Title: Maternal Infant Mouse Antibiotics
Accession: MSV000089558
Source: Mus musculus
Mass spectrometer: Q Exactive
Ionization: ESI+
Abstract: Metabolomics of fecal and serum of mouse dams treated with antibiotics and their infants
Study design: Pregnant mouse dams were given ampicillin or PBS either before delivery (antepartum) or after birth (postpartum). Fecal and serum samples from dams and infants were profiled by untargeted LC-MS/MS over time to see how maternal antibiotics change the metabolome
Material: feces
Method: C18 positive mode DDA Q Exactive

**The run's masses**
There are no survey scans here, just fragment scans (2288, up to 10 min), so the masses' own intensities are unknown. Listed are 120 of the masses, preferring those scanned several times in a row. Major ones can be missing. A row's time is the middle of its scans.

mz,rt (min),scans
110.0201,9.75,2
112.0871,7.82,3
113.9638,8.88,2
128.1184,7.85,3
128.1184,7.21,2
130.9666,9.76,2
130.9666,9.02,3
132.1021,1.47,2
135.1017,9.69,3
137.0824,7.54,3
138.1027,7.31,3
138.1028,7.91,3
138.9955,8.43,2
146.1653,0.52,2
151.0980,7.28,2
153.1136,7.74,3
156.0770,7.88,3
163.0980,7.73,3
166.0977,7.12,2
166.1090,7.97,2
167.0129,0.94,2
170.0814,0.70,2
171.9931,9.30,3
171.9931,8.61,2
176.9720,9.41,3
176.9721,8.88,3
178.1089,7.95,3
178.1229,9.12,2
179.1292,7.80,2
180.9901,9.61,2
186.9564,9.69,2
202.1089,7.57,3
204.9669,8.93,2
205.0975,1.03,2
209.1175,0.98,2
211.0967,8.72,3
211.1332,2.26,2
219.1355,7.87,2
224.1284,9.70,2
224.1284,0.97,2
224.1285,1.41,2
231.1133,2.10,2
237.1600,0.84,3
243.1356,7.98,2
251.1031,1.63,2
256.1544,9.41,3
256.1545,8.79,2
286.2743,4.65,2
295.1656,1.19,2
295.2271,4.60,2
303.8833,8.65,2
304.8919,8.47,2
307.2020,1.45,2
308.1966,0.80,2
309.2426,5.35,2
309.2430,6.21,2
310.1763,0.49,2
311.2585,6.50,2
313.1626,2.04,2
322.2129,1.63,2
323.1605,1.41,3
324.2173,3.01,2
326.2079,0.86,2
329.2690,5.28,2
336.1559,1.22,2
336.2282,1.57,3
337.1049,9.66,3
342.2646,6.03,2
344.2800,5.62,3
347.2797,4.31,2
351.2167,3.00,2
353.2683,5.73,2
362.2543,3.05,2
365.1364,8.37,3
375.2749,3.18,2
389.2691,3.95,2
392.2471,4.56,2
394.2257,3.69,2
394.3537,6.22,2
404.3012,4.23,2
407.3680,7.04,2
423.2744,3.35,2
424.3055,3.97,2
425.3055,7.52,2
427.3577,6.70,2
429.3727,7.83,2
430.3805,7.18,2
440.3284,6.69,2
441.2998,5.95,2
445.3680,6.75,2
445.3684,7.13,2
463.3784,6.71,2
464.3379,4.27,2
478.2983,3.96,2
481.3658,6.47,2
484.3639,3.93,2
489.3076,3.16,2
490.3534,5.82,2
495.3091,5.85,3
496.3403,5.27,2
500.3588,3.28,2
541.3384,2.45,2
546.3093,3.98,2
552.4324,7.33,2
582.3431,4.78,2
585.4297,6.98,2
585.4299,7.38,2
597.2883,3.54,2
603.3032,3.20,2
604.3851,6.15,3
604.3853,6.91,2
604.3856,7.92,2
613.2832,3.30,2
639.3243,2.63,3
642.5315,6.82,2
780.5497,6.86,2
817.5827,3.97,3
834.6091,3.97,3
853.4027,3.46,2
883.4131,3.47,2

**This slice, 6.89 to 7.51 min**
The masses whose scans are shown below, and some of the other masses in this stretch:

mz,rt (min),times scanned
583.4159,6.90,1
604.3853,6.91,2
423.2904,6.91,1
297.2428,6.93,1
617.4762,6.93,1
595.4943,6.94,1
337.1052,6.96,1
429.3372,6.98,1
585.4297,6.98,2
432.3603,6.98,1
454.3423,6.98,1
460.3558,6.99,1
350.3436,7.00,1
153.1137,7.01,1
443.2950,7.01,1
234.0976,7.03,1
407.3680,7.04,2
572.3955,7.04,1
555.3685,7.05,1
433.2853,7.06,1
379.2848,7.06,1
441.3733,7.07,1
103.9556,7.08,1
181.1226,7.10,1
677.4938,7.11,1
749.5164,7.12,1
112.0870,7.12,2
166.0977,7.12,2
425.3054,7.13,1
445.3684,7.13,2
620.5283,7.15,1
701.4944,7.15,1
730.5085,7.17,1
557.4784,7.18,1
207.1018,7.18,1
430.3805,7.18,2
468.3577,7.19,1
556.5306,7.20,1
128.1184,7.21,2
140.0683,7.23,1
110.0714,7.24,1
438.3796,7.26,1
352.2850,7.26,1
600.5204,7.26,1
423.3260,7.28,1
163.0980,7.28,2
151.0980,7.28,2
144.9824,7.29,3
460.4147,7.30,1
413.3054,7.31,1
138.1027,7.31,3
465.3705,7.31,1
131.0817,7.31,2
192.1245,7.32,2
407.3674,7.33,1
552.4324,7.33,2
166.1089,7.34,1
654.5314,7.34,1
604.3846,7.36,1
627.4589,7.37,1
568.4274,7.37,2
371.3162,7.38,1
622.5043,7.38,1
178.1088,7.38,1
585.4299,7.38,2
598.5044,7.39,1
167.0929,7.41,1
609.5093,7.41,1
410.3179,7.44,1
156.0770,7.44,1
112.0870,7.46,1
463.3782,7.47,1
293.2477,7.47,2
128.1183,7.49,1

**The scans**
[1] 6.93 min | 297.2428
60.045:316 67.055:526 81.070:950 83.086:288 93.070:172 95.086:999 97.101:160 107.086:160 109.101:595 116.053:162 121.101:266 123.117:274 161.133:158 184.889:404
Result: A weak lead: FA 18:1;O2, C18H34O4, [M+H-H2O]+.
Peak assignments:
  67.055 C5H7+
  81.070 C6H9+
  83.086 C6H11+
  93.070 C7H9+
  95.086 C7H11+
  97.101 C7H13+
  107.086 C8H11+
  109.101 C8H13+
  123.117 C9H15+
  161.133 C12H17+

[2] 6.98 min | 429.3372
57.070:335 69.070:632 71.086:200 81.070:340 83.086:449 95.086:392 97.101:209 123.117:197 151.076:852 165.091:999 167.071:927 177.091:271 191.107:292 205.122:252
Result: Composition C28H45O3+; not identified further.
Peak assignments:
  57.070 C4H9+
  69.070 C5H9+
  71.086 C5H11+
  81.070 C6H9+
  83.086 C6H11+
  95.086 C7H11+
  97.101 C7H13+
  123.117 C9H15+
  151.076 C9H11O2+
  165.091 C10H13O2+
  167.071 C9H11O3+
  177.091 C11H13O2+
  191.107 C12H15O2+
  205.122 C13H17O2+

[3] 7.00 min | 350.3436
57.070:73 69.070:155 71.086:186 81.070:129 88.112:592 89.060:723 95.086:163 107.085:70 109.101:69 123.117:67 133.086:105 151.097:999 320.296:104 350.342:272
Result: Ion formula probably C23H44NO+. Much of the strong signal is not assigned to this ion.

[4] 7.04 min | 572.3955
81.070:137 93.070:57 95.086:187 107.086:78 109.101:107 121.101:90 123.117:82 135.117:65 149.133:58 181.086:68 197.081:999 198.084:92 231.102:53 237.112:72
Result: Ion formula probably C34H54NO6+.
Peak assignments:
  81.070 C6H9+
  93.070 C7H9+
  95.086 C7H11+
  107.086 C8H11+
  109.101 C8H13+
  123.117 C9H15+
  149.133 C11H17+
  181.086 C10H13O3+
  197.081 C10H13O4+
  231.102 C14H15O3+
  237.112 C13H17O4+

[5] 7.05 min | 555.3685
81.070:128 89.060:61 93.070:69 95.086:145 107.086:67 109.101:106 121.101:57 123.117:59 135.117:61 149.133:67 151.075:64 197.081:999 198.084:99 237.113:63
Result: Composition C34H51O6+; not identified further.
Peak assignments:
  81.070 C6H9+
  93.070 C7H9+
  95.086 C7H11+
  107.086 C8H11+
  109.101 C8H13+
  123.117 C9H15+
  149.133 C11H17+
  151.075 C9H11O2+
  197.081 C10H13O4+
  237.113 C13H17O4+

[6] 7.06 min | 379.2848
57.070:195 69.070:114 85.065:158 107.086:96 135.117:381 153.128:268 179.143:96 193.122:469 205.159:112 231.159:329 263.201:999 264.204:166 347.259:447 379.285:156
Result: Composition C23H39O4+; not identified further.
Peak assignments:
  57.070 C4H9+
  69.070 C5H9+
  85.065 C5H9O+
  107.086 C8H11+
  153.128 C10H17O+
  179.143 C12H19O+
  193.122 C12H17O2+
  205.159 C14H21O+
  231.159 C12H23O4+
  263.201 C17H27O2+
  347.259 C22H35O3+ (CH4O lost)
  379.285 precursor

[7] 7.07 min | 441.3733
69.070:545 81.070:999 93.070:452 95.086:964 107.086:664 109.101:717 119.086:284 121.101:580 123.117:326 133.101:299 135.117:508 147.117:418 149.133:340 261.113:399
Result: Composition C30H49O2+; not identified further.
Peak assignments:
  69.070 C5H9+
  81.070 C6H9+
  93.070 C7H9+
  95.086 C7H11+
  107.086 C8H11+
  109.101 C8H13+
  119.086 C9H11+
  123.117 C9H15+
  147.117 C11H15+
  149.133 C11H17+

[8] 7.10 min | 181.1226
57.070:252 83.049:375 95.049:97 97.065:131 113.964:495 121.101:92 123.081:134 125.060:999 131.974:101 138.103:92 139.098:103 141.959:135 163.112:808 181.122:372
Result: C11H17O2+; most likely C11H16O2 as [M+H]+. No structure assigned.
Peak assignments:
  57.070 C4H9+
  83.049 C5H7O+ (C6H10O lost)
  95.049 C6H7O+ (C5H10O lost)
  97.065 C6H9O+ (C5H8O lost)
  123.081 C8H11O+ (C3H6O lost)
  125.060 C7H9O2+ (C4H8 lost)
  163.112 C11H15O+ (H2O lost)
  181.122 precursor
Ranked candidates for C11H16O2 [M+H]+:
  Dihydroactinidiolide, CC1(C)CCCC2(C)OC(=O)C=C12, p=11%
  2,2-dimethyl-5,6,7,8-tetrahydro-3H-chromen-4-one, CC1(C)CC(=O)C2=C(CCCC2)O1, p=7%
  5,5-dimethyl-4-prop-2-enylcyclohexane-1,3-dione, C=CCC1C(=O)CC(=O)CC1(C)C, p=5%
  2,2-dimethyl-4,5,6,7-tetrahydro-3H-chromen-8-one, CC1(C)CCC2=C(O1)C(=O)CCC2, p=3%
  4-acetyl-3,5,5-trimethylcyclohex-2-en-1-one, CC(=O)C1C(C)=CC(=O)CC1(C)C, p=3%
  not listed, p=71%

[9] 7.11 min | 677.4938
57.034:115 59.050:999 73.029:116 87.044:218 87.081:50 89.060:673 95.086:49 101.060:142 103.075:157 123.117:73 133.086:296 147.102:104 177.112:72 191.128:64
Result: Low-mass fragments fit 147.102 C7H15O3+, 123.117 C9H15+, 103.075 C5H11O2+, 101.060 C5H9O2+, 89.060 C4H9O2+, 87.044 C4H7O2+, 73.029 C3H5O2+, 59.050 C3H7O+, 57.034 C3H5O+. Commonly read as 89.060 (polyethylene glycol unit), though other structures fit.

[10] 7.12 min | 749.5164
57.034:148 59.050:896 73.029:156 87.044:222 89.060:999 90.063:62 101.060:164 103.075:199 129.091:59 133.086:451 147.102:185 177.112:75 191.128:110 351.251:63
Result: Low-mass fragments fit 147.102 C7H15O3+, 129.091 C7H13O2+, 103.075 C5H11O2+, 101.060 C5H9O2+, 89.060 C4H9O2+, 87.044 C4H7O2+, 73.029 C3H5O2+, 59.050 C3H7O+, 57.034 C3H5O+. Commonly read as 89.060 (polyethylene glycol unit), though other structures fit. Formula candidates: C38H73N2O12+, score 0.39.

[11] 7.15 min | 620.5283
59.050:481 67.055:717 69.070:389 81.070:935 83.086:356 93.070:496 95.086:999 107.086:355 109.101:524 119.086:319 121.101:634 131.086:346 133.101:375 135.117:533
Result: Ion formula probably C38H70NO5+.
Peak assignments:
  59.050 C3H7O+
  67.055 C5H7+
  69.070 C5H9+
  81.070 C6H9+
  83.086 C6H11+
  93.070 C7H9+
  95.086 C7H11+
  107.086 C8H11+
  109.101 C8H13+
  119.086 C9H11+
  131.086 C10H11+

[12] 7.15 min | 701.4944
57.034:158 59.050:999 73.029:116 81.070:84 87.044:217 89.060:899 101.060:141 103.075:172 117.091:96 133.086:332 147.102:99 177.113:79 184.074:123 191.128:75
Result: Low-mass fragments fit 147.102 C7H15O3+, 117.091 C6H13O2+, 103.075 C5H11O2+, 101.060 C5H9O2+, 89.060 C4H9O2+, 87.044 C4H7O2+, 81.070 C6H9+, 73.029 C3H5O2+, 59.050 C3H7O+, 57.034 C3H5O+. Commonly read as 89.060 (polyethylene glycol unit), though other structures fit. Formula candidates: C37H69N2O10+, score 0.10.

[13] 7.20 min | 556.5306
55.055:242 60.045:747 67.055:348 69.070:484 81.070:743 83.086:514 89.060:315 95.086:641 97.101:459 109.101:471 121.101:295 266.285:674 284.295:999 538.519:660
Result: C34H70NO4+; most likely C34H69NO4 as [M+H]+. No structure assigned. Class: Sphingolipids.
Peak assignments:
  55.055 C4H7+
  60.045 C2H6NO+
  67.055 C5H7+
  69.070 C5H9+
  81.070 C6H9+
  83.086 C6H11+
  95.086 C7H11+
  97.101 C7H13+
  109.101 C8H13+
  266.285 C18H36N+
  284.295 C18H38NO+
  538.519 C34H68NO3+ (H2O lost)

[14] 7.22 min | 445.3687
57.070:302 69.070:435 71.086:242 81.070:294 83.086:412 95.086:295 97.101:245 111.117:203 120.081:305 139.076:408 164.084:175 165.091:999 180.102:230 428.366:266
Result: Formula candidates: C29H49O3+, score 0.68. If C29H49O3+: fragment formulas: 165.091 C10H13O2+, 139.076 C8H11O2+, 111.117 C8H15+, 97.101 C7H13+, 95.086 C7H11+, 83.086 C6H11+, 81.070 C6H9+, 71.086 C5H11+, 69.070 C5H9+, 57.070 C4H9+. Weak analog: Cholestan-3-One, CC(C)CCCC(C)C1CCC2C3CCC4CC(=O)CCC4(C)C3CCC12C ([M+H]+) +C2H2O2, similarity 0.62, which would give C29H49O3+.

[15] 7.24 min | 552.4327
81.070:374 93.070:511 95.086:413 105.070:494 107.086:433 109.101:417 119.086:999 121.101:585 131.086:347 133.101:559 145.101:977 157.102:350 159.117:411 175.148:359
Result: Low-mass fragments fit 159.117 C12H15+, 157.102 C12H13+, 145.101 C11H13+, 131.086 C10H11+, 119.086 C9H11+, 109.101 C8H13+, 107.086 C8H11+, 105.070 C8H9+, 95.086 C7H11+, 93.070 C7H9+, 81.070 C6H9+.

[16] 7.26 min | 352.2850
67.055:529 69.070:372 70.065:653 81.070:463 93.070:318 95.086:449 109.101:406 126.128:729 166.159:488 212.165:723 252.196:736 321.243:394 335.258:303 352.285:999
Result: Composition C21H38NO3+; not identified further.
Peak assignments:
  67.055 C5H7+
  69.070 C5H9+
  70.065 C4H8N+
  81.070 C6H9+
  93.070 C7H9+
  95.086 C7H11+
  109.101 C8H13+
  126.128 C8H16N+
  166.159 C11H20N+
  212.165 C12H22NO2+
  252.196 C15H26NO2+
  321.243 C20H33O3+ (CH5N lost)
  335.258 C21H35O3+ (NH3 lost)
  352.285 precursor

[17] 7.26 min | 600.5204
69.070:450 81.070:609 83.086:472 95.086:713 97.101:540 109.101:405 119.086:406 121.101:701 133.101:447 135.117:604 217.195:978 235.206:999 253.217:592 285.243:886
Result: C35H70NO6+; most likely C35H66O6 as [M+NH4]+. No structure assigned.
Peak assignments:
  69.070 C5H9+
  81.070 C6H9+
  83.086 C6H11+
  95.086 C7H11+
  97.101 C7H13+
  109.101 C8H13+
  119.086 C9H11+
  217.195 C16H25+
  235.206 C16H27O+
  253.217 C16H29O2+
  285.243 C17H33O3+

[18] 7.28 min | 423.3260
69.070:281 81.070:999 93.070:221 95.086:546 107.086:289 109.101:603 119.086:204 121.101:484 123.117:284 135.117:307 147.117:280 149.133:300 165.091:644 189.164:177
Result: Composition C29H43O2+; not identified further.
Peak assignments:
  69.070 C5H9+
  81.070 C6H9+
  93.070 C7H9+
  95.086 C7H11+
  107.086 C8H11+
  109.101 C8H13+
  119.086 C9H11+
  123.117 C9H15+
  147.117 C11H15+
  149.133 C11H17+
  165.091 C10H13O2+
  189.164 C14H21+

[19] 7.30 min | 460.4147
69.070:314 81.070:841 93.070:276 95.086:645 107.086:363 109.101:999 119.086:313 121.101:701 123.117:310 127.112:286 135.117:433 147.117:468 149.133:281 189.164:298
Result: C30H54NO2+; most likely C30H50O2 as [M+NH4]+. No structure assigned.
Peak assignments:
  69.070 C5H9+
  81.070 C6H9+
  93.070 C7H9+
  95.086 C7H11+
  107.086 C8H11+
  109.101 C8H13+
  119.086 C9H11+
  123.117 C9H15+
  127.112 C8H15O+
  147.117 C11H15+
  149.133 C11H17+
  189.164 C14H21+
Ranked candidates for C30H50O2 [M+NH4]+:
  diepoxysqualene, CC(=CCCC=C(C)CCC=C(C)CCC1OC1(C)C)CCC=C(C)CCC1OC1(C)C, p=20%
  CC(=CCCC=C(C)CCC1OC1(C)C)CCC=C(C)CCC=C(C)CCC1OC1(C)C, p=3%
  not listed, p=77%

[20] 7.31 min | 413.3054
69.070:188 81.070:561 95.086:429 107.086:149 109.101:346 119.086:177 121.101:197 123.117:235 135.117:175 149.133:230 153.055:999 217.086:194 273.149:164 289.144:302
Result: Composition C27H41O3+; not identified further.
Peak assignments:
  69.070 C5H9+
  81.070 C6H9+
  95.086 C7H11+
  107.086 C8H11+
  109.101 C8H13+
  119.086 C9H11+
  123.117 C9H15+
  149.133 C11H17+
  153.055 C8H9O3+
  217.086 C13H13O3+
  273.149 C17H21O3+

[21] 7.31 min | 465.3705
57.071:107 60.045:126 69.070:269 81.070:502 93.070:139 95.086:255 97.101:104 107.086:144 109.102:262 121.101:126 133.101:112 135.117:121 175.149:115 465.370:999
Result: Appears at about the same time as scan 19, and together they fit one molecule, C30H50O2, as [M+NH4]+ there and [M+Na]+ here. The ion is then C30H50NaO2+.
Peak assignments:
  57.071 C4H9+
  69.070 C5H9+
  81.070 C6H9+
  93.070 C7H9+
  95.086 C7H11+
  97.101 C7H13+
  107.086 C8H11+
  109.102 C8H13+
  175.149 C13H19+
  465.370 precursor

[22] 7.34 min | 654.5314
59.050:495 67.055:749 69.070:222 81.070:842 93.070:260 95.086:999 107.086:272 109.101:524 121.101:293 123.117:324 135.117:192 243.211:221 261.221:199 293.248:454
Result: Ion formula probably C38H72NO7+. This ion alone may not settle the call.
Peak assignments:
  59.050 C3H7O+
  67.055 C5H7+
  69.070 C5H9+
  81.070 C6H9+
  93.070 C7H9+
  95.086 C7H11+
  107.086 C8H11+
  109.101 C8H13+
  123.117 C9H15+
  243.211 C18H27+
  261.221 C18H29O+
  293.248 C19H33O2+

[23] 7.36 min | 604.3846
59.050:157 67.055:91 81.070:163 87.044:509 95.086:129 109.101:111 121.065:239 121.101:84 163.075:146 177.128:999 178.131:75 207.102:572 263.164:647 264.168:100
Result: [M+NH4]+ of C34H50O8; best candidate, uncertain: Cc1cc(CCC(=O)OCCOCCOCCOC(=O)CCc2cc(C)c(O)c(C(C)(C)C)c2)cc(C(C)(C)C)c1O.
Peak assignments:
  59.050 C3H7O+
  67.055 C5H7+
  81.070 C6H9+
  87.044 C4H7O2+
  95.086 C7H11+
  109.101 C8H13+
  121.065 C8H9O+
  163.075 C10H11O2+
  177.128 C12H17O+
  207.102 C12H15O3+
  263.164 C16H23O3+
Ranked candidates for C34H50O8 [M+NH4]+:
  Cc1cc(CCC(=O)OCCOCCOCCOC(=O)CCc2cc(C)c(O)c(C(C)(C)C)c2)cc(C(C)(C)C)c1O, p=59%
  CCCCc1cc(CCC(=O)OCCOCCOCCOC(=O)CCc2cc(C)c(O)c(CCCC)c2)cc(C)c1O, p=6%
  not listed, p=35%

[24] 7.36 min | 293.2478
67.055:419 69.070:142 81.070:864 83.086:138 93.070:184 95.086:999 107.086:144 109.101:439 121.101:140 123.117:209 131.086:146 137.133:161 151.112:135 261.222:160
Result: Composition C19H33O2+; not identified further.
Peak assignments:
  67.055 C5H7+
  69.070 C5H9+
  81.070 C6H9+
  83.086 C6H11+
  93.070 C7H9+
  95.086 C7H11+
  107.086 C8H11+
  109.101 C8H13+
  123.117 C9H15+
  131.086 C10H11+
  137.133 C10H17+
  151.112 C10H15O+
  261.222 C18H29O+ (CH4O lost)

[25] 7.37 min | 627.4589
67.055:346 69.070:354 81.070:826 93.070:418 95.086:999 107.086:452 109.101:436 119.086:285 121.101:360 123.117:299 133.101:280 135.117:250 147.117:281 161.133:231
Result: Ion formula probably C34H63N2O8+. This ion alone may not settle the call.
Peak assignments:
  67.055 C5H7+
  69.070 C5H9+
  81.070 C6H9+
  93.070 C7H9+
  95.086 C7H11+
  107.086 C8H11+
  109.101 C8H13+
  119.086 C9H11+
  123.117 C9H15+
  147.117 C11H15+
  161.133 C12H17+

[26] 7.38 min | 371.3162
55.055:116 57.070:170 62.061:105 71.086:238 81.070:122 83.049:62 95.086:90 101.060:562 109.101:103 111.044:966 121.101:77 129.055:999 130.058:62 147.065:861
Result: Likely Di(2-ethylhexyl) adipate, CCCCC(CC)COC(=O)CCCCC(=O)OCC(CC)CCCC (C22H42O4, [M+H]+). Class: Fatty Acyls.
Peak assignments:
  55.055 C4H7+
  57.070 C4H9+ (piece *CCCC)
  71.086 C5H11+
  81.070 C6H9+
  83.049 C5H7O+
  95.086 C7H11+
  101.060 C5H9O2+
  109.101 C8H13+
  111.044 C6H7O2+
  129.055 C6H9O3+
  147.065 C6H11O4+
Ranked candidates for C22H42O4 [M+H]+:
  Di(2-ethylhexyl) adipate, CCCCC(CC)COC(=O)CCCCC(=O)OCC(CC)CCCC, p=86%
  not listed, p=14%

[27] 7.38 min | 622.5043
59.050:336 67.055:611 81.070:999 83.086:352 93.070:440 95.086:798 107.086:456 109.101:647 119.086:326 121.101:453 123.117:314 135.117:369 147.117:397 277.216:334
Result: Ion formula probably C37H68NO6+.
Peak assignments:
  59.050 C3H7O+
  67.055 C5H7+
  81.070 C6H9+
  83.086 C6H11+
  93.070 C7H9+
  95.086 C7H11+
  107.086 C8H11+
  109.101 C8H13+
  119.086 C9H11+
  123.117 C9H15+
  147.117 C11H15+
  277.216 C18H29O2+
Ranked candidates for C37H64O6 [M+NH4]+:
  CCCCCC1OC1CC=CCCCCCCCC(=O)OCOC(=O)CCCCCCCC=CCC1OC1CCCCC, p=10%
  CCCCCCCCCCC(O)C1CCC(C2CCC(C3CCC(CCCCCCCCCC4=CC(C)OC4=O)O3)O2)O1, p=4%
  Chamuvarinin, CCCCCCC1CCCC(C2CCC(C3CCC(C(O)CCCCCCCCCCCCC4=CC(C)OC4=O)O3)O2)O1, p=4%
  CCCCCCCCCCC(O)C1CCC(C2CCC(C(O)CCCCCCCCCC=CCC3=CC(C)OC3=O)O2)O1, p=4%
  CCCCCCCCCCCCC(O)C1CCC(C2CCC(CC=CCCCCCCC(O)CC3=CC(C)OC3=O)O2)O1, p=3%
  not listed, p=75%

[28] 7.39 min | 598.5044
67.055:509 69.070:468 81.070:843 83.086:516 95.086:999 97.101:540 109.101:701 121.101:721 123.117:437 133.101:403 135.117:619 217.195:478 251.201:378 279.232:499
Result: C35H68NO6+; most likely C35H64O6 as [M+NH4]+. No structure assigned.
Peak assignments:
  67.055 C5H7+
  69.070 C5H9+
  81.070 C6H9+
  83.086 C6H11+
  95.086 C7H11+
  97.101 C7H13+
  109.101 C8H13+
  123.117 C9H15+
  217.195 C16H25+
  251.201 C16H27O2+
  279.232 C18H31O2+

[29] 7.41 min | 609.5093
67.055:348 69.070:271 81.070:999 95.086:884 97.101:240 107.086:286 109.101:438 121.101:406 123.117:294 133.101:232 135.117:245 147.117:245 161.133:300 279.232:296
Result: Composition C37H69O6+; not identified further. This ion alone may not settle the call.
Peak assignments:
  67.055 C5H7+
  69.070 C5H9+
  81.070 C6H9+
  95.086 C7H11+
  97.101 C7H13+
  107.086 C8H11+
  109.101 C8H13+
  123.117 C9H15+
  147.117 C11H15+
  161.133 C12H17+
  279.232 C18H31O2+

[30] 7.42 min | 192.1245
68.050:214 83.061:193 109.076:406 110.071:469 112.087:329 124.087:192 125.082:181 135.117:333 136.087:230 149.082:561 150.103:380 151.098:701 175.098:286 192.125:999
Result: Ion formula probably C9H14N5+.
Peak assignments:
  68.050 C4H6N+
  83.061 C4H7N2+
  109.076 C6H9N2+ (C3H5N3 lost)
  110.071 C5H8N3+ (C4H6N2 lost)
  112.087 C5H10N3+ (C4H4N2 lost)
  124.087 C6H10N3+ (C3H4N2 lost)
  125.082 C5H9N4+ (C4H5N lost)
  136.087 C7H10N3+ (C2H4N2 lost)
  149.082 C7H9N4+ (C2H5N lost)
  150.103 C8H12N3+ (CH2N2 lost)
  151.098 C7H11N4+ (C2H3N lost)
  175.098 C9H11N4+ (NH3 lost)
  192.125 precursor

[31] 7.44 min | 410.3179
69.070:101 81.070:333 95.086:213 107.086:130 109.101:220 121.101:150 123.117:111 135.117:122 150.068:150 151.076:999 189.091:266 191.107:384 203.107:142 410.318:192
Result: The ion is best explained as C28H42O2+.
Peak assignments:
  69.070 C5H9+
  81.070 C6H9+
  95.086 C7H11+
  107.086 C8H11+
  109.101 C8H13+
  123.117 C9H15+
  150.068 C9H10O2+•
  151.076 C9H11O2+
  189.091 C12H13O2+
  191.107 C12H15O2+
  203.107 C13H15O2+
  410.318 precursor

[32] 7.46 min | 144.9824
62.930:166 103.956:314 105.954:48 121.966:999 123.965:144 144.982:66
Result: Likely inorganic or metal-containing ion.

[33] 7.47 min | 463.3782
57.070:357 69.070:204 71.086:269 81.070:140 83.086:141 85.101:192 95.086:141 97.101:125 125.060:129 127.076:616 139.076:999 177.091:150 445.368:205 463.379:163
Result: Composition C29H51O4+; not identified further.
Peak assignments:
  57.070 C4H9+
  69.070 C5H9+
  71.086 C5H11+
  81.070 C6H9+
  83.086 C6H11+
  85.101 C6H13+
  95.086 C7H11+
  97.101 C7H13+
  125.060 C7H9O2+
  127.076 C7H11O2+
  139.076 C8H11O2+
  177.091 C11H13O2+
  445.368 C29H49O3+ (H2O lost)
  463.379 precursor

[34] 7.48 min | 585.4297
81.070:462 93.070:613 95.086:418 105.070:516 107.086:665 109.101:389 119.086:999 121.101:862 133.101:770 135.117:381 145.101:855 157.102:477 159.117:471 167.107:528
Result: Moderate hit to Antheraxanthin, CC(C=CC=C(C)C=CC1=C(C)CC(O)CC1(C)C)=CC=CC=C(C)C=CC=C(C)C=CC12OC1(C)CC(O)CC2(C)C; C40H56O3 as [M+H]+. The formula is firmer than the structure.
Peak assignments:
  93.070 C7H9+
  95.086 C7H11+
  105.070 C8H9+
  107.086 C8H11+
  109.101 C8H13+
  119.086 C9H11+
  145.101 C11H13+
  157.102 C12H13+
  159.117 C12H15+

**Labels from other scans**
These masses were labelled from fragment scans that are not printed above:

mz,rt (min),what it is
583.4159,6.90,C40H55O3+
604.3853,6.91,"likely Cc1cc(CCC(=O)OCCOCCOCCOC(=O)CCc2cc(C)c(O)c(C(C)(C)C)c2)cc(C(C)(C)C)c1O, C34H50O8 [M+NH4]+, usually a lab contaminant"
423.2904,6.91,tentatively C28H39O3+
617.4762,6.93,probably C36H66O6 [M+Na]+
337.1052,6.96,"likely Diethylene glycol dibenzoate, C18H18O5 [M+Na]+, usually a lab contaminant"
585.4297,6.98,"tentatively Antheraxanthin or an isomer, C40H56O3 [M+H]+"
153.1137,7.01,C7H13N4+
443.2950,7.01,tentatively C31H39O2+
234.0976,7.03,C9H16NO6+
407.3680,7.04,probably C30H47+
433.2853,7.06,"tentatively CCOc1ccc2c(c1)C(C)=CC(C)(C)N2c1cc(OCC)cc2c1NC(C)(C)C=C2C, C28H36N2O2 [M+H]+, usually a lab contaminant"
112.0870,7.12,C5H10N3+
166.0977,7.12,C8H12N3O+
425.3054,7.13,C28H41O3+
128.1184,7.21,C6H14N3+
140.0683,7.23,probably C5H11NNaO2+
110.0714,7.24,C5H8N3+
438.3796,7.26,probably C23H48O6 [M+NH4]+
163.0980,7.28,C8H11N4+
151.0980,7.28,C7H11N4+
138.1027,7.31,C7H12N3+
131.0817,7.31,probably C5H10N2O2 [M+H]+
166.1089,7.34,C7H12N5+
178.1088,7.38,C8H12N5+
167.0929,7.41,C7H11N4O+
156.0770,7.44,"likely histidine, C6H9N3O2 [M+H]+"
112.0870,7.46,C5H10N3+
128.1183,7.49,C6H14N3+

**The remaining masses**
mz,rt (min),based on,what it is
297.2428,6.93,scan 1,"tentatively FA 18:1;O2, C18H34O4 [M+H-H2O]+"
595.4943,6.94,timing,probably [M+H]+ of the molecule that gives 617.4762 (C36H66O6)
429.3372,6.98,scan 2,C28H45O3+
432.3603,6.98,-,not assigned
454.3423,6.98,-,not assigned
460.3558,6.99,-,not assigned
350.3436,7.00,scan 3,tentatively C23H44NO+ (the spectrum may be mixed)
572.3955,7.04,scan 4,tentatively C34H54NO6+
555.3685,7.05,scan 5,C34H51O6+
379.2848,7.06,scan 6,C23H39O4+
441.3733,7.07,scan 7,C30H49O2+
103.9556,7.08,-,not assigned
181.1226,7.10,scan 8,probably C11H16O2 [M+H]+
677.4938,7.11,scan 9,not assigned
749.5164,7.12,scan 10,not assigned
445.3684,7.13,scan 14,not assigned
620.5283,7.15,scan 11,tentatively C38H70NO5+
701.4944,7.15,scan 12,not assigned
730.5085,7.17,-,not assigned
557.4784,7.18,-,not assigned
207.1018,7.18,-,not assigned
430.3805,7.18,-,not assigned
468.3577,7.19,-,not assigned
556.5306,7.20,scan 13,probably C34H69NO4 [M+H]+
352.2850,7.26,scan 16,C21H38NO3+
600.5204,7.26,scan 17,probably C35H66O6 [M+NH4]+
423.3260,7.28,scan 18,C29H43O2+
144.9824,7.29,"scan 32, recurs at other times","probably an inorganic or metal-containing ion (perhaps background, or a peak's tail)"
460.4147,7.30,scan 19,probably C30H50O2 [M+NH4]+
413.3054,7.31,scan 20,C27H41O3+
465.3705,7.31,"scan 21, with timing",probably [M+Na]+ of the molecule that gives 460.4147 (C30H50O2)
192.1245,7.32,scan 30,tentatively C9H14N5+
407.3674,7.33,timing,probably [M+H-2H2O]+ of the molecule that gives 460.4147 (C30H50O2)
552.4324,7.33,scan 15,not assigned
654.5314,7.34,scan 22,tentatively C38H72NO7+
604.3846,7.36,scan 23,"tentatively Cc1cc(CCC(=O)OCCOCCOCCOC(=O)CCc2cc(C)c(O)c(C(C)(C)C)c2)cc(C(C)(C)C)c1O, C34H50O8 [M+NH4]+, usually a lab contaminant"
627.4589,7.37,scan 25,tentatively C34H63N2O8+
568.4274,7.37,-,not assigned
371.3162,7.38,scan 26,"likely Di(2-ethylhexyl) adipate, C22H42O4 [M+H]+, usually a lab contaminant"
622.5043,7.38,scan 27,tentatively C37H68NO6+
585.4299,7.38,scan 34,"tentatively Antheraxanthin or an isomer, C40H56O3 [M+H]+"
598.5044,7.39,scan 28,probably C35H64O6 [M+NH4]+
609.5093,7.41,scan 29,probably C37H69O6+
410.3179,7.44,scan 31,C28H42O2+
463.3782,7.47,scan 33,C29H51O4+
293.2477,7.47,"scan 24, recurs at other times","C19H33O2+ (perhaps background, or a peak's tail)"

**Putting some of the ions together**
- At 6.93 min, 2 masses probably come from one molecule, C36H66O6: 617.4762 [M+Na]+ and 595.4943 [M+H]+.
- At 7.30 min, 3 masses probably come from one molecule, C30H50O2: 460.4147 [M+NH4]+, 465.3705 [M+Na]+ and 407.3674 [M+H-2H2O]+.